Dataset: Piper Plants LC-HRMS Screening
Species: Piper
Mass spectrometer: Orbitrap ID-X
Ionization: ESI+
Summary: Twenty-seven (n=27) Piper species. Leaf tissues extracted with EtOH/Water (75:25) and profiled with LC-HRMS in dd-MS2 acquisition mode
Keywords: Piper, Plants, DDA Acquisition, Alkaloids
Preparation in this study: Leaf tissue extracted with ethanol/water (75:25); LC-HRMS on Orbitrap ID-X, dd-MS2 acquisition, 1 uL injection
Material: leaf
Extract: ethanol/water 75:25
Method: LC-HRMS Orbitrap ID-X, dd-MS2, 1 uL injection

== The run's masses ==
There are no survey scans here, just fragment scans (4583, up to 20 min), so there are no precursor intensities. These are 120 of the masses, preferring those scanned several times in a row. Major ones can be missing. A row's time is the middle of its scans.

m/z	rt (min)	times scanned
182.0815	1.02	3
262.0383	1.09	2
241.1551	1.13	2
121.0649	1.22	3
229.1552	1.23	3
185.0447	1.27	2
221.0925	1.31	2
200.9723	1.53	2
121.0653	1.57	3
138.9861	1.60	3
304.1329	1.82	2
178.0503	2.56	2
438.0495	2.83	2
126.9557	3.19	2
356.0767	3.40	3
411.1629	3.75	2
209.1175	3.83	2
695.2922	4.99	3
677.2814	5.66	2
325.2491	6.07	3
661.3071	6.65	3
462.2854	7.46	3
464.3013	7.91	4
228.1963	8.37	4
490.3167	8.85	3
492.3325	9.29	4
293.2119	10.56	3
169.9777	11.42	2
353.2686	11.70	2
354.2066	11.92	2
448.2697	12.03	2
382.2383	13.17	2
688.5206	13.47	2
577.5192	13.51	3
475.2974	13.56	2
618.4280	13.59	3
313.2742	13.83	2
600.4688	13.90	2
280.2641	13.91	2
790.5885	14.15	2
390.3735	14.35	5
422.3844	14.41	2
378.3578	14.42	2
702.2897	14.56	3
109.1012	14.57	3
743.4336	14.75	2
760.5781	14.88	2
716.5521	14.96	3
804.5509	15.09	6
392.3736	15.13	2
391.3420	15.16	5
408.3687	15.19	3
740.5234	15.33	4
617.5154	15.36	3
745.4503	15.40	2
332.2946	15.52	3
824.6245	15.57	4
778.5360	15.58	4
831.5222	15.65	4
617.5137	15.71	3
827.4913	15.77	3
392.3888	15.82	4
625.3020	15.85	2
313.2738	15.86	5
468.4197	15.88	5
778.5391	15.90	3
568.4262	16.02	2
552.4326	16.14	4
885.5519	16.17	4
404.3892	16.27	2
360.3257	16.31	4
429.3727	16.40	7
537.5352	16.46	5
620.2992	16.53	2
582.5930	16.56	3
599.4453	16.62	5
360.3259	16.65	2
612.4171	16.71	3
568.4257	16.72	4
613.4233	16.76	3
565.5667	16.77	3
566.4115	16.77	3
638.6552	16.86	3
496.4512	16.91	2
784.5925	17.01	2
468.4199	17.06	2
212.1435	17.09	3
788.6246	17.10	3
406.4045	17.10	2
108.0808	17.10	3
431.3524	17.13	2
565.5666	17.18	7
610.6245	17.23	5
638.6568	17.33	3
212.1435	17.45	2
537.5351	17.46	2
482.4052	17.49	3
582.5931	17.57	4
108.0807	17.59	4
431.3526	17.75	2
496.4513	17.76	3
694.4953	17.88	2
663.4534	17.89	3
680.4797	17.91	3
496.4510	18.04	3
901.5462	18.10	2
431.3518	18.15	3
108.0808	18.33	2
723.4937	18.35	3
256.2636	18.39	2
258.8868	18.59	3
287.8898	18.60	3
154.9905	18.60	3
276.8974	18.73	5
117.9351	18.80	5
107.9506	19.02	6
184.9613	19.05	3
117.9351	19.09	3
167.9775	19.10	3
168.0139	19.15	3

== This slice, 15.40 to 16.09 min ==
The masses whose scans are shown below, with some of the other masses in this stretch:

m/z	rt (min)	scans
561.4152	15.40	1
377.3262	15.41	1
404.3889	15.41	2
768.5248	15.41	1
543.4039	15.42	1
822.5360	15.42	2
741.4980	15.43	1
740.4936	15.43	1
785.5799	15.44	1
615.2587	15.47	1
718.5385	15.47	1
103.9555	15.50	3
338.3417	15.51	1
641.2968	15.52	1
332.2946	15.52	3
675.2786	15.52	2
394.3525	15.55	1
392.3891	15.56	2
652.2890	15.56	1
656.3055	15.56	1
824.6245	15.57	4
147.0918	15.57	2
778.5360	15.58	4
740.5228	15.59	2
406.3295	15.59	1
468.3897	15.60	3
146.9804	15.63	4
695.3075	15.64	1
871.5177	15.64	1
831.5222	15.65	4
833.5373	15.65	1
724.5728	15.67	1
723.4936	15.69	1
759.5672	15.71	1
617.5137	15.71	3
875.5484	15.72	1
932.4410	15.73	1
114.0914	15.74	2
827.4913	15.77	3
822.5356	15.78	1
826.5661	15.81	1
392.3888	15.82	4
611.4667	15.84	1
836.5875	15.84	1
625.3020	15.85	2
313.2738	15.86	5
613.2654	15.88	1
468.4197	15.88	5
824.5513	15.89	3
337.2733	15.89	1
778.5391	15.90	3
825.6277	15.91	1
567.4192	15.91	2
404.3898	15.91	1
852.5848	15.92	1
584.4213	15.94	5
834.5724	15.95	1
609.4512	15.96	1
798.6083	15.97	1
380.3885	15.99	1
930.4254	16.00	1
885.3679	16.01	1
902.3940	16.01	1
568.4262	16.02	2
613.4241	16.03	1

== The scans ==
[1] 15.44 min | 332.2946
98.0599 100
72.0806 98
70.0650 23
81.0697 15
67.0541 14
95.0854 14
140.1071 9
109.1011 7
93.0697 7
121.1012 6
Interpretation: Likely formula C22H37NO ([M+H]+, ion C22H38NO+).
Assigned peaks:
67.0541 C5H7+
70.0650 C4H8N+
72.0806 C4H10N+
81.0697 C6H9+
93.0697 C7H9+
95.0854 C7H11+
98.0599 C5H8NO+
109.1011 C8H13+
121.1012 C9H13+
140.1071 C8H14NO+

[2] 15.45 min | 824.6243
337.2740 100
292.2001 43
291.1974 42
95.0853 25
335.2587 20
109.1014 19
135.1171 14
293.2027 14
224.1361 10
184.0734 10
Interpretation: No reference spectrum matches. No formula scored well. Low-mass fragments fit 135.1171 C10H15+, 109.1014 C8H13+, 95.0853 C7H11+.

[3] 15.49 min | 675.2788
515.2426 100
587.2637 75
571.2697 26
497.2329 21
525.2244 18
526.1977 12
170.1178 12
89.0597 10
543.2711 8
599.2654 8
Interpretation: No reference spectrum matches. No formula scored well. Low-mass fragments fit 170.1178 C9H16NO2+, 89.0597 C4H9O2+.

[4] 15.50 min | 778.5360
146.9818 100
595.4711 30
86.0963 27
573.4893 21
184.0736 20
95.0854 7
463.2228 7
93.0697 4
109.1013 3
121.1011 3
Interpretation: Likely formula C42H78NO8P ([M+Na]+, ion C42H78NNaO8P+). Likely class: Glycerophospholipids.
Assigned peaks:
86.0963 C5H12N+
95.0854 C7H11+
146.9818 C2H5NaO4P+
463.2228 C23H37NaO6P+

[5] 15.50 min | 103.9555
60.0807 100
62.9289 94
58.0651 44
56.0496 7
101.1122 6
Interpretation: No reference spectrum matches. No formula scored well.

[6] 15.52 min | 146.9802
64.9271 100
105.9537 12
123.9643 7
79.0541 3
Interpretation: Likely inorganic or metal-containing ion. This scan alone may not settle the call.

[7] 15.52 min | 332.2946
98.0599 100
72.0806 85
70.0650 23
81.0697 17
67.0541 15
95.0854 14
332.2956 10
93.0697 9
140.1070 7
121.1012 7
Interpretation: Ion formula C22H38NO+; adduct and structure open.
Assigned peaks:
67.0541 C5H7+
70.0650 C4H8N+
72.0806 C4H10N+
81.0697 C6H9+
93.0697 C7H9+
95.0854 C7H11+
98.0599 C5H8NO+
121.1012 C9H13+
140.1070 C8H14NO+
332.2956 C22H38NO+ precursor

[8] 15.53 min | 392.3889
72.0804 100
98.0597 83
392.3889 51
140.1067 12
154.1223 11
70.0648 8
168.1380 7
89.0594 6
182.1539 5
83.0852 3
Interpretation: A weak lead: FA 22:1 amide of pyrrolidine, C26H49NO, [M+H]+.
Assigned peaks:
70.0648 C4H8N+
72.0804 C4H10N+
98.0597 C5H8NO+
140.1067 C8H14NO+
154.1223 C9H16NO+
168.1380 C10H18NO+
182.1539 C11H20NO+
392.3889 C26H50NO+ precursor

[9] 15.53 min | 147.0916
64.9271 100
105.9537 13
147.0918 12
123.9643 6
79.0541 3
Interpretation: Ion formula probably C9H11N2+. The call may need more than this one scan. Much of the strong signal is not assigned to this ion.

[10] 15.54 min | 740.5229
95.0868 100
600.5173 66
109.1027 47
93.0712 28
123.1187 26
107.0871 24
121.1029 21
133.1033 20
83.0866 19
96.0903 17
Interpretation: Ion formula C41H75NO8P+; adduct and structure open.

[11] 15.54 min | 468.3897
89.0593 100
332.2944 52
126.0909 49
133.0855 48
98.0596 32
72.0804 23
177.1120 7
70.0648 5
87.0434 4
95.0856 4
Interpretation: Ion formula probably C24H54NO7+. This scan alone may not settle the call.

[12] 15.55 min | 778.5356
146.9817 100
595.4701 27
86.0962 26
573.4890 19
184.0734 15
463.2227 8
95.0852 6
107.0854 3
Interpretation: Likely formula C42H78NO8P ([M+Na]+, ion C42H78NNaO8P+). Likely class: Glycerophospholipids.
Assigned peaks:
86.0962 C5H12N+
95.0852 C7H11+
146.9817 C2H5NaO4P+
463.2227 C23H37NaO6P+
573.4890 C37H65O4+

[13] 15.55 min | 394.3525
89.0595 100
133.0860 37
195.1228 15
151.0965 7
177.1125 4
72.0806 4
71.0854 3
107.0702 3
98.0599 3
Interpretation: Likely formula C21H44O5 ([M+NH4]+, ion C21H48NO5+).
Chance of each structure for C21H44O5 [M+NH4]+:
0.13 2-[2-[2-(2-tridecoxyethoxy)ethoxy]ethoxy]ethanol, CCCCCCCCCCCCCOCCOCCOCCOCCO
0.06 2-[2-[2-(2-tridecan-7-yloxyethoxy)ethoxy]ethoxy]ethanol, CCCCCCC(CCCCCC)OCCOCCOCCOCCO
0.04 CCCCCCCCCCCC(C)OCCOCCOCCOCCO (in silico)
0.77 none of these
Assigned peaks:
151.0965 C6H15O4+
195.1228 C8H19O5+

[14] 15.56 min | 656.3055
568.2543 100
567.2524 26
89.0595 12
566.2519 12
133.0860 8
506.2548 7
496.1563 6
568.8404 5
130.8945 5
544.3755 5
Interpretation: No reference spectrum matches. No formula scored well. Low-mass fragments fit 133.0860 C6H13O3+, 89.0595 C4H9O2+.

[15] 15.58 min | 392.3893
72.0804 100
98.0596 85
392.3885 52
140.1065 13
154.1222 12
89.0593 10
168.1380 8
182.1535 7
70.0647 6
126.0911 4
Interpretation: A weak lead: FA 22:1 amide of pyrrolidine, C26H49NO, [M+H]+.
Assigned peaks:
70.0647 C4H8N+
72.0804 C4H10N+
98.0596 C5H8NO+
140.1065 C8H14NO+
154.1222 C9H16NO+
168.1380 C10H18NO+
182.1535 C11H20NO+
392.3885 C26H50NO+ precursor

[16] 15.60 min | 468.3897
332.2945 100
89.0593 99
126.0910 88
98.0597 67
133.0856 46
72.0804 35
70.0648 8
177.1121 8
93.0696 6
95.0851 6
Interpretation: Ion formula probably C24H54NO7+. This scan alone may not settle the call.
Assigned peaks:
93.0696 C7H9+
95.0851 C7H11+

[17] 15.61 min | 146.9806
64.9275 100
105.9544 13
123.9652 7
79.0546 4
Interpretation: Likely inorganic or metal-containing ion. This scan alone may not settle the call.

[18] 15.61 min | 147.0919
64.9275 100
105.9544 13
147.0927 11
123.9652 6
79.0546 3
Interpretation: Ion formula probably C9H11N2+. The call may need more than this one scan. Much of the strong signal is not assigned to this ion.

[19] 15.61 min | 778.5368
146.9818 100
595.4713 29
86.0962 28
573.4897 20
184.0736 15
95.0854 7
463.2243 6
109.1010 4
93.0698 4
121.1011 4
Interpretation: Likely formula C42H78NO8P ([M+Na]+, ion C42H78NNaO8P+). Likely class: Glycerophospholipids.
Assigned peaks:
86.0962 C5H12N+
95.0854 C7H11+
146.9818 C2H5NaO4P+

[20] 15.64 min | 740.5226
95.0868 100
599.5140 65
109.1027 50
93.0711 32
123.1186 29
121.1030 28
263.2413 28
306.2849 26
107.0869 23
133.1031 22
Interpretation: Ion formula C41H75NO8P+; adduct and structure open.

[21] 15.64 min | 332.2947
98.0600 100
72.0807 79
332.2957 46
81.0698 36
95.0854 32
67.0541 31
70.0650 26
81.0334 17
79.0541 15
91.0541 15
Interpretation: Ion formula C22H38NO+; adduct and structure open.
Assigned peaks:
67.0541 C5H7+
70.0650 C4H8N+
72.0807 C4H10N+
79.0541 C6H7+
81.0334 C5H5O+
81.0698 C6H9+
91.0541 C7H7+
95.0854 C7H11+
98.0600 C5H8NO+
332.2957 C22H38NO+ precursor

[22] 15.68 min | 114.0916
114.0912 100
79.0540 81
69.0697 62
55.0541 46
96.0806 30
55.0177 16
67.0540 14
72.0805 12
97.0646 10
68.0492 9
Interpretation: Ion formula C6H12NO+; adduct and structure open.
Assigned peaks:
55.0177 C3H3O+ (loss of C3H9N)
55.0541 C4H7+ (loss of C2H5NO)
67.0540 C5H7+ (loss of CH5NO)
68.0492 C4H6N+ (loss of C2H6O)
69.0697 C5H9+ (loss of CH3NO)
72.0805 C4H10N+ (loss of C2H2O)
79.0540 C6H7+ (loss of H2O + NH3)
96.0806 C6H10N+ (loss of H2O)
97.0646 C6H9O+ (loss of NH3)
114.0912 C6H12NO+ precursor

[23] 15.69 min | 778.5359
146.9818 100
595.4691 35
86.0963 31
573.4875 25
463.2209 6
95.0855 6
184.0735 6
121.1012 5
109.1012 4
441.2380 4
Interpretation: Likely formula C42H78NO8P ([M+Na]+, ion C42H78NNaO8P+). Likely class: Glycerophospholipids.
Assigned peaks:
86.0963 C5H12N+
95.0855 C7H11+
109.1012 C8H13+
121.1012 C9H13+
146.9818 C2H5NaO4P+
463.2209 C23H37NaO6P+
573.4875 C37H65O4+

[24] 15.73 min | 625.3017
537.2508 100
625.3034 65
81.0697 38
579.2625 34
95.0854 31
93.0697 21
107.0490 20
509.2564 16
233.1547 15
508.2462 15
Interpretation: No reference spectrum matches. No formula scored well. Low-mass fragments fit 107.0490 C7H7O+, 95.0854 C7H11+, 93.0697 C7H9+, 81.0697 C6H9+.

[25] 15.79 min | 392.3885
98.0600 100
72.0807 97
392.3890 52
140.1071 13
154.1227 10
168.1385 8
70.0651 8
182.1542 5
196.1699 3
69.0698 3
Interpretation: A weak lead: FA 22:1 amide of pyrrolidine, C26H49NO, [M+H]+.
Assigned peaks:
70.0651 C4H8N+
72.0807 C4H10N+
98.0600 C5H8NO+
140.1071 C8H14NO+
154.1227 C9H16NO+
168.1385 C10H18NO+
182.1542 C11H20NO+
392.3890 C26H50NO+ precursor

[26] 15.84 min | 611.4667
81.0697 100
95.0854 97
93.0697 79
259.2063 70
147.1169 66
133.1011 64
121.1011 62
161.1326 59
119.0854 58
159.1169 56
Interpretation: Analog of DG 36:6; mass difference -2.0157, -H2. So [M+H]+ of C39H62O5. Reads as two fewer hydrogens (one more ring or double bond). The formula is firmer than the structure.
Assigned peaks:
81.0697 C6H9+
93.0697 C7H9+
95.0854 C7H11+
119.0854 C9H11+
121.1011 C9H13+
133.1011 C10H13+
147.1169 C11H15+
159.1169 C12H15+
161.1326 C12H17+
259.2063 C18H27O+

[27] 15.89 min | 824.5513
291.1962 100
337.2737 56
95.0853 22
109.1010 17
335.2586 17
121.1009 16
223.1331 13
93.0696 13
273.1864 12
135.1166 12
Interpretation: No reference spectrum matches. No formula scored well. Low-mass fragments fit 135.1166 C10H15+, 121.1009 C9H13+, 109.1010 C8H13+, 95.0853 C7H11+, 93.0696 C7H9+.

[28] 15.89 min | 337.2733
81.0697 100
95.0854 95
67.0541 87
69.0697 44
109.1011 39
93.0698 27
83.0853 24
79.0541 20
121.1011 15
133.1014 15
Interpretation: Lipid MG 18:2 (C21H38O4, [M+H-H2O]+); chains and positions are not fixed.
Assigned peaks:
67.0541 C5H7+
69.0697 C5H9+
79.0541 C6H7+
81.0697 C6H9+
83.0853 C6H11+
93.0698 C7H9+
95.0854 C7H11+
109.1011 C8H13+
121.1011 C9H13+
133.1014 C10H13+

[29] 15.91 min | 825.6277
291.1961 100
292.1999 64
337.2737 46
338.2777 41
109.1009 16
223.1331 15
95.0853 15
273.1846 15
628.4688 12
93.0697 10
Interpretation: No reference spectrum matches. No formula scored well. Low-mass fragments fit 109.1009 C8H13+, 95.0853 C7H11+, 93.0697 C7H9+.

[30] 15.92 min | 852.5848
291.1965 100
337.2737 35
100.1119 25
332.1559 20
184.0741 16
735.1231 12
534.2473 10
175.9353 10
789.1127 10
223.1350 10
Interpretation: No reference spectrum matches. No formula scored well. Low-mass fragments fit 100.1119 C6H14N+.

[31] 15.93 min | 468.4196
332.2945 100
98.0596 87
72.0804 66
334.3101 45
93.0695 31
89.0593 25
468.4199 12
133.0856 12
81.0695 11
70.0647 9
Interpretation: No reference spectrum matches. No formula scored well. Low-mass fragments fit 133.0856 C6H13O3+, 93.0695 C7H9+, 89.0593 C4H9O2+, 81.0695 C6H9+, 72.0804 C4H10N+, 70.0647 C4H8N+.

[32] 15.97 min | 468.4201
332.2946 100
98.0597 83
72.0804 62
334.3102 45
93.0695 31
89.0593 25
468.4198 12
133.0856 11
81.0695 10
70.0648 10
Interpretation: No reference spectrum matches. No formula scored well. Low-mass fragments fit 133.0856 C6H13O3+, 98.0597 C5H8NO+, 93.0695 C7H9+, 89.0593 C4H9O2+, 81.0695 C6H9+, 72.0804 C4H10N+, 70.0648 C4H8N+.

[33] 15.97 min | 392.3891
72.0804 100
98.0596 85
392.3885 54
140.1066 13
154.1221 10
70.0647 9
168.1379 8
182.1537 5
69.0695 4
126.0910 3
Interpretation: A weak lead: FA 22:1 amide of pyrrolidine, C26H49NO, [M+H]+.
Assigned peaks:
70.0647 C4H8N+
72.0804 C4H10N+
98.0596 C5H8NO+
140.1066 C8H14NO+
154.1221 C9H16NO+
168.1379 C10H18NO+
182.1537 C11H20NO+
392.3885 C26H50NO+ precursor

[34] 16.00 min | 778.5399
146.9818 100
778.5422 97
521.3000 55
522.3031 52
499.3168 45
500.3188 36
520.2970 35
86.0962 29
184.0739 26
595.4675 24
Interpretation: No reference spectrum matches. No formula scored well. Low-mass fragments fit 86.0962 C5H12N+.

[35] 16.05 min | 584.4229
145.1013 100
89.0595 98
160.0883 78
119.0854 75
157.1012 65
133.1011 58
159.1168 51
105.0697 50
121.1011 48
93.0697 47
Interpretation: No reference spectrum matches. No formula scored well. Low-mass fragments fit 159.1168 C12H15+, 157.1012 C12H13+, 145.1013 C11H13+, 133.1011 C10H13+, 121.1011 C9H13+, 119.0854 C9H11+, 105.0697 C8H9+, 93.0697 C7H9+, 89.0595 C4H9O2+.

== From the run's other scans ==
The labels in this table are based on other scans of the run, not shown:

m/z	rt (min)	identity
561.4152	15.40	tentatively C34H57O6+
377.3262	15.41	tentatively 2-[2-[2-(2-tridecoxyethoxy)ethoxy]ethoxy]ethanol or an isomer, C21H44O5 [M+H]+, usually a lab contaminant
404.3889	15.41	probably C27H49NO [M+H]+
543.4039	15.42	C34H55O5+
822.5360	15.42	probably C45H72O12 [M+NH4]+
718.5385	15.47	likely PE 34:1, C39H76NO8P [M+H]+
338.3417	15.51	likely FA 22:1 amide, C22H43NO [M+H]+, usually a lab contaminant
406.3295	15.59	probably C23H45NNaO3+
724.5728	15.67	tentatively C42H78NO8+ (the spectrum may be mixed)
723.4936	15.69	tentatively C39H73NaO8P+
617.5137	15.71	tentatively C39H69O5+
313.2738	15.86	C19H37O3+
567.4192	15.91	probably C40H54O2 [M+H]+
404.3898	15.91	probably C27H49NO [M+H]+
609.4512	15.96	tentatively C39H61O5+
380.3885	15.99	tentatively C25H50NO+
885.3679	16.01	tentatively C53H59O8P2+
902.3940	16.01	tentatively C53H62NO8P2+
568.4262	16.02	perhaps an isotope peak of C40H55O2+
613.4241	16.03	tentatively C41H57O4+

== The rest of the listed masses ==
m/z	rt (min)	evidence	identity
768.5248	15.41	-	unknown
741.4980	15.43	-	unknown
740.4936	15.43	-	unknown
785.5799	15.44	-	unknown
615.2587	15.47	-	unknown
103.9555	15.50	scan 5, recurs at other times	unknown (perhaps background, or a peak's tail)
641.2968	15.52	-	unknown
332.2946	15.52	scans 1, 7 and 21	probably C22H37NO [M+H]+
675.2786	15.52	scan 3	unknown
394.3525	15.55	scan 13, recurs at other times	probably C21H44O5 [M+NH4]+ (perhaps background, or a peak's tail)
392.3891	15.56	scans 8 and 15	tentatively FA 22:1 amide of pyrrolidine, C26H49NO [M+H]+
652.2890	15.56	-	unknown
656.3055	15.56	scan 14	unknown
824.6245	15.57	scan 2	unknown
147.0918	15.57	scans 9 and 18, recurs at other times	tentatively C9H11N2+ (the spectrum may be mixed) (perhaps background, or a peak's tail)
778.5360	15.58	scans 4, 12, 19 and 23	probably C42H78NO8P [M+Na]+
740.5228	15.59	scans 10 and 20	probably C41H75NO8P+
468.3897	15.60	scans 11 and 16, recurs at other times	tentatively C24H54NO7+ (perhaps background, or a peak's tail)
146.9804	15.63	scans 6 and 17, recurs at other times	probably an inorganic or metal-containing ion (perhaps background, or a peak's tail)
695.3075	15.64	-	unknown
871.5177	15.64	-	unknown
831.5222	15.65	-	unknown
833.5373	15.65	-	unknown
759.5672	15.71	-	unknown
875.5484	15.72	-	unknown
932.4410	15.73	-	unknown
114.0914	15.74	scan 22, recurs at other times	C6H12NO+ (perhaps background, or a peak's tail)
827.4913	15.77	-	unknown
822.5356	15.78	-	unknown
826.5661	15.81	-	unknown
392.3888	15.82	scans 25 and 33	tentatively FA 22:1 amide of pyrrolidine, C26H49NO [M+H]+
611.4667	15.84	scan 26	probably C39H62O5 [M+H]+
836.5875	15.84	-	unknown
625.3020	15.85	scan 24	unknown
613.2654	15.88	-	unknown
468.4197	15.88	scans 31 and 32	unknown
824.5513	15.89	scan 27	unknown
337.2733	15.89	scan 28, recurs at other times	MG 18:2, C21H38O4 [M+H-H2O]+ (perhaps background, or a peak's tail)
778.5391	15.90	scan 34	unknown
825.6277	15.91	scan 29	unknown
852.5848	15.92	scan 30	unknown
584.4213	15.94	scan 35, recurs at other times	unknown (perhaps background, or a peak's tail)
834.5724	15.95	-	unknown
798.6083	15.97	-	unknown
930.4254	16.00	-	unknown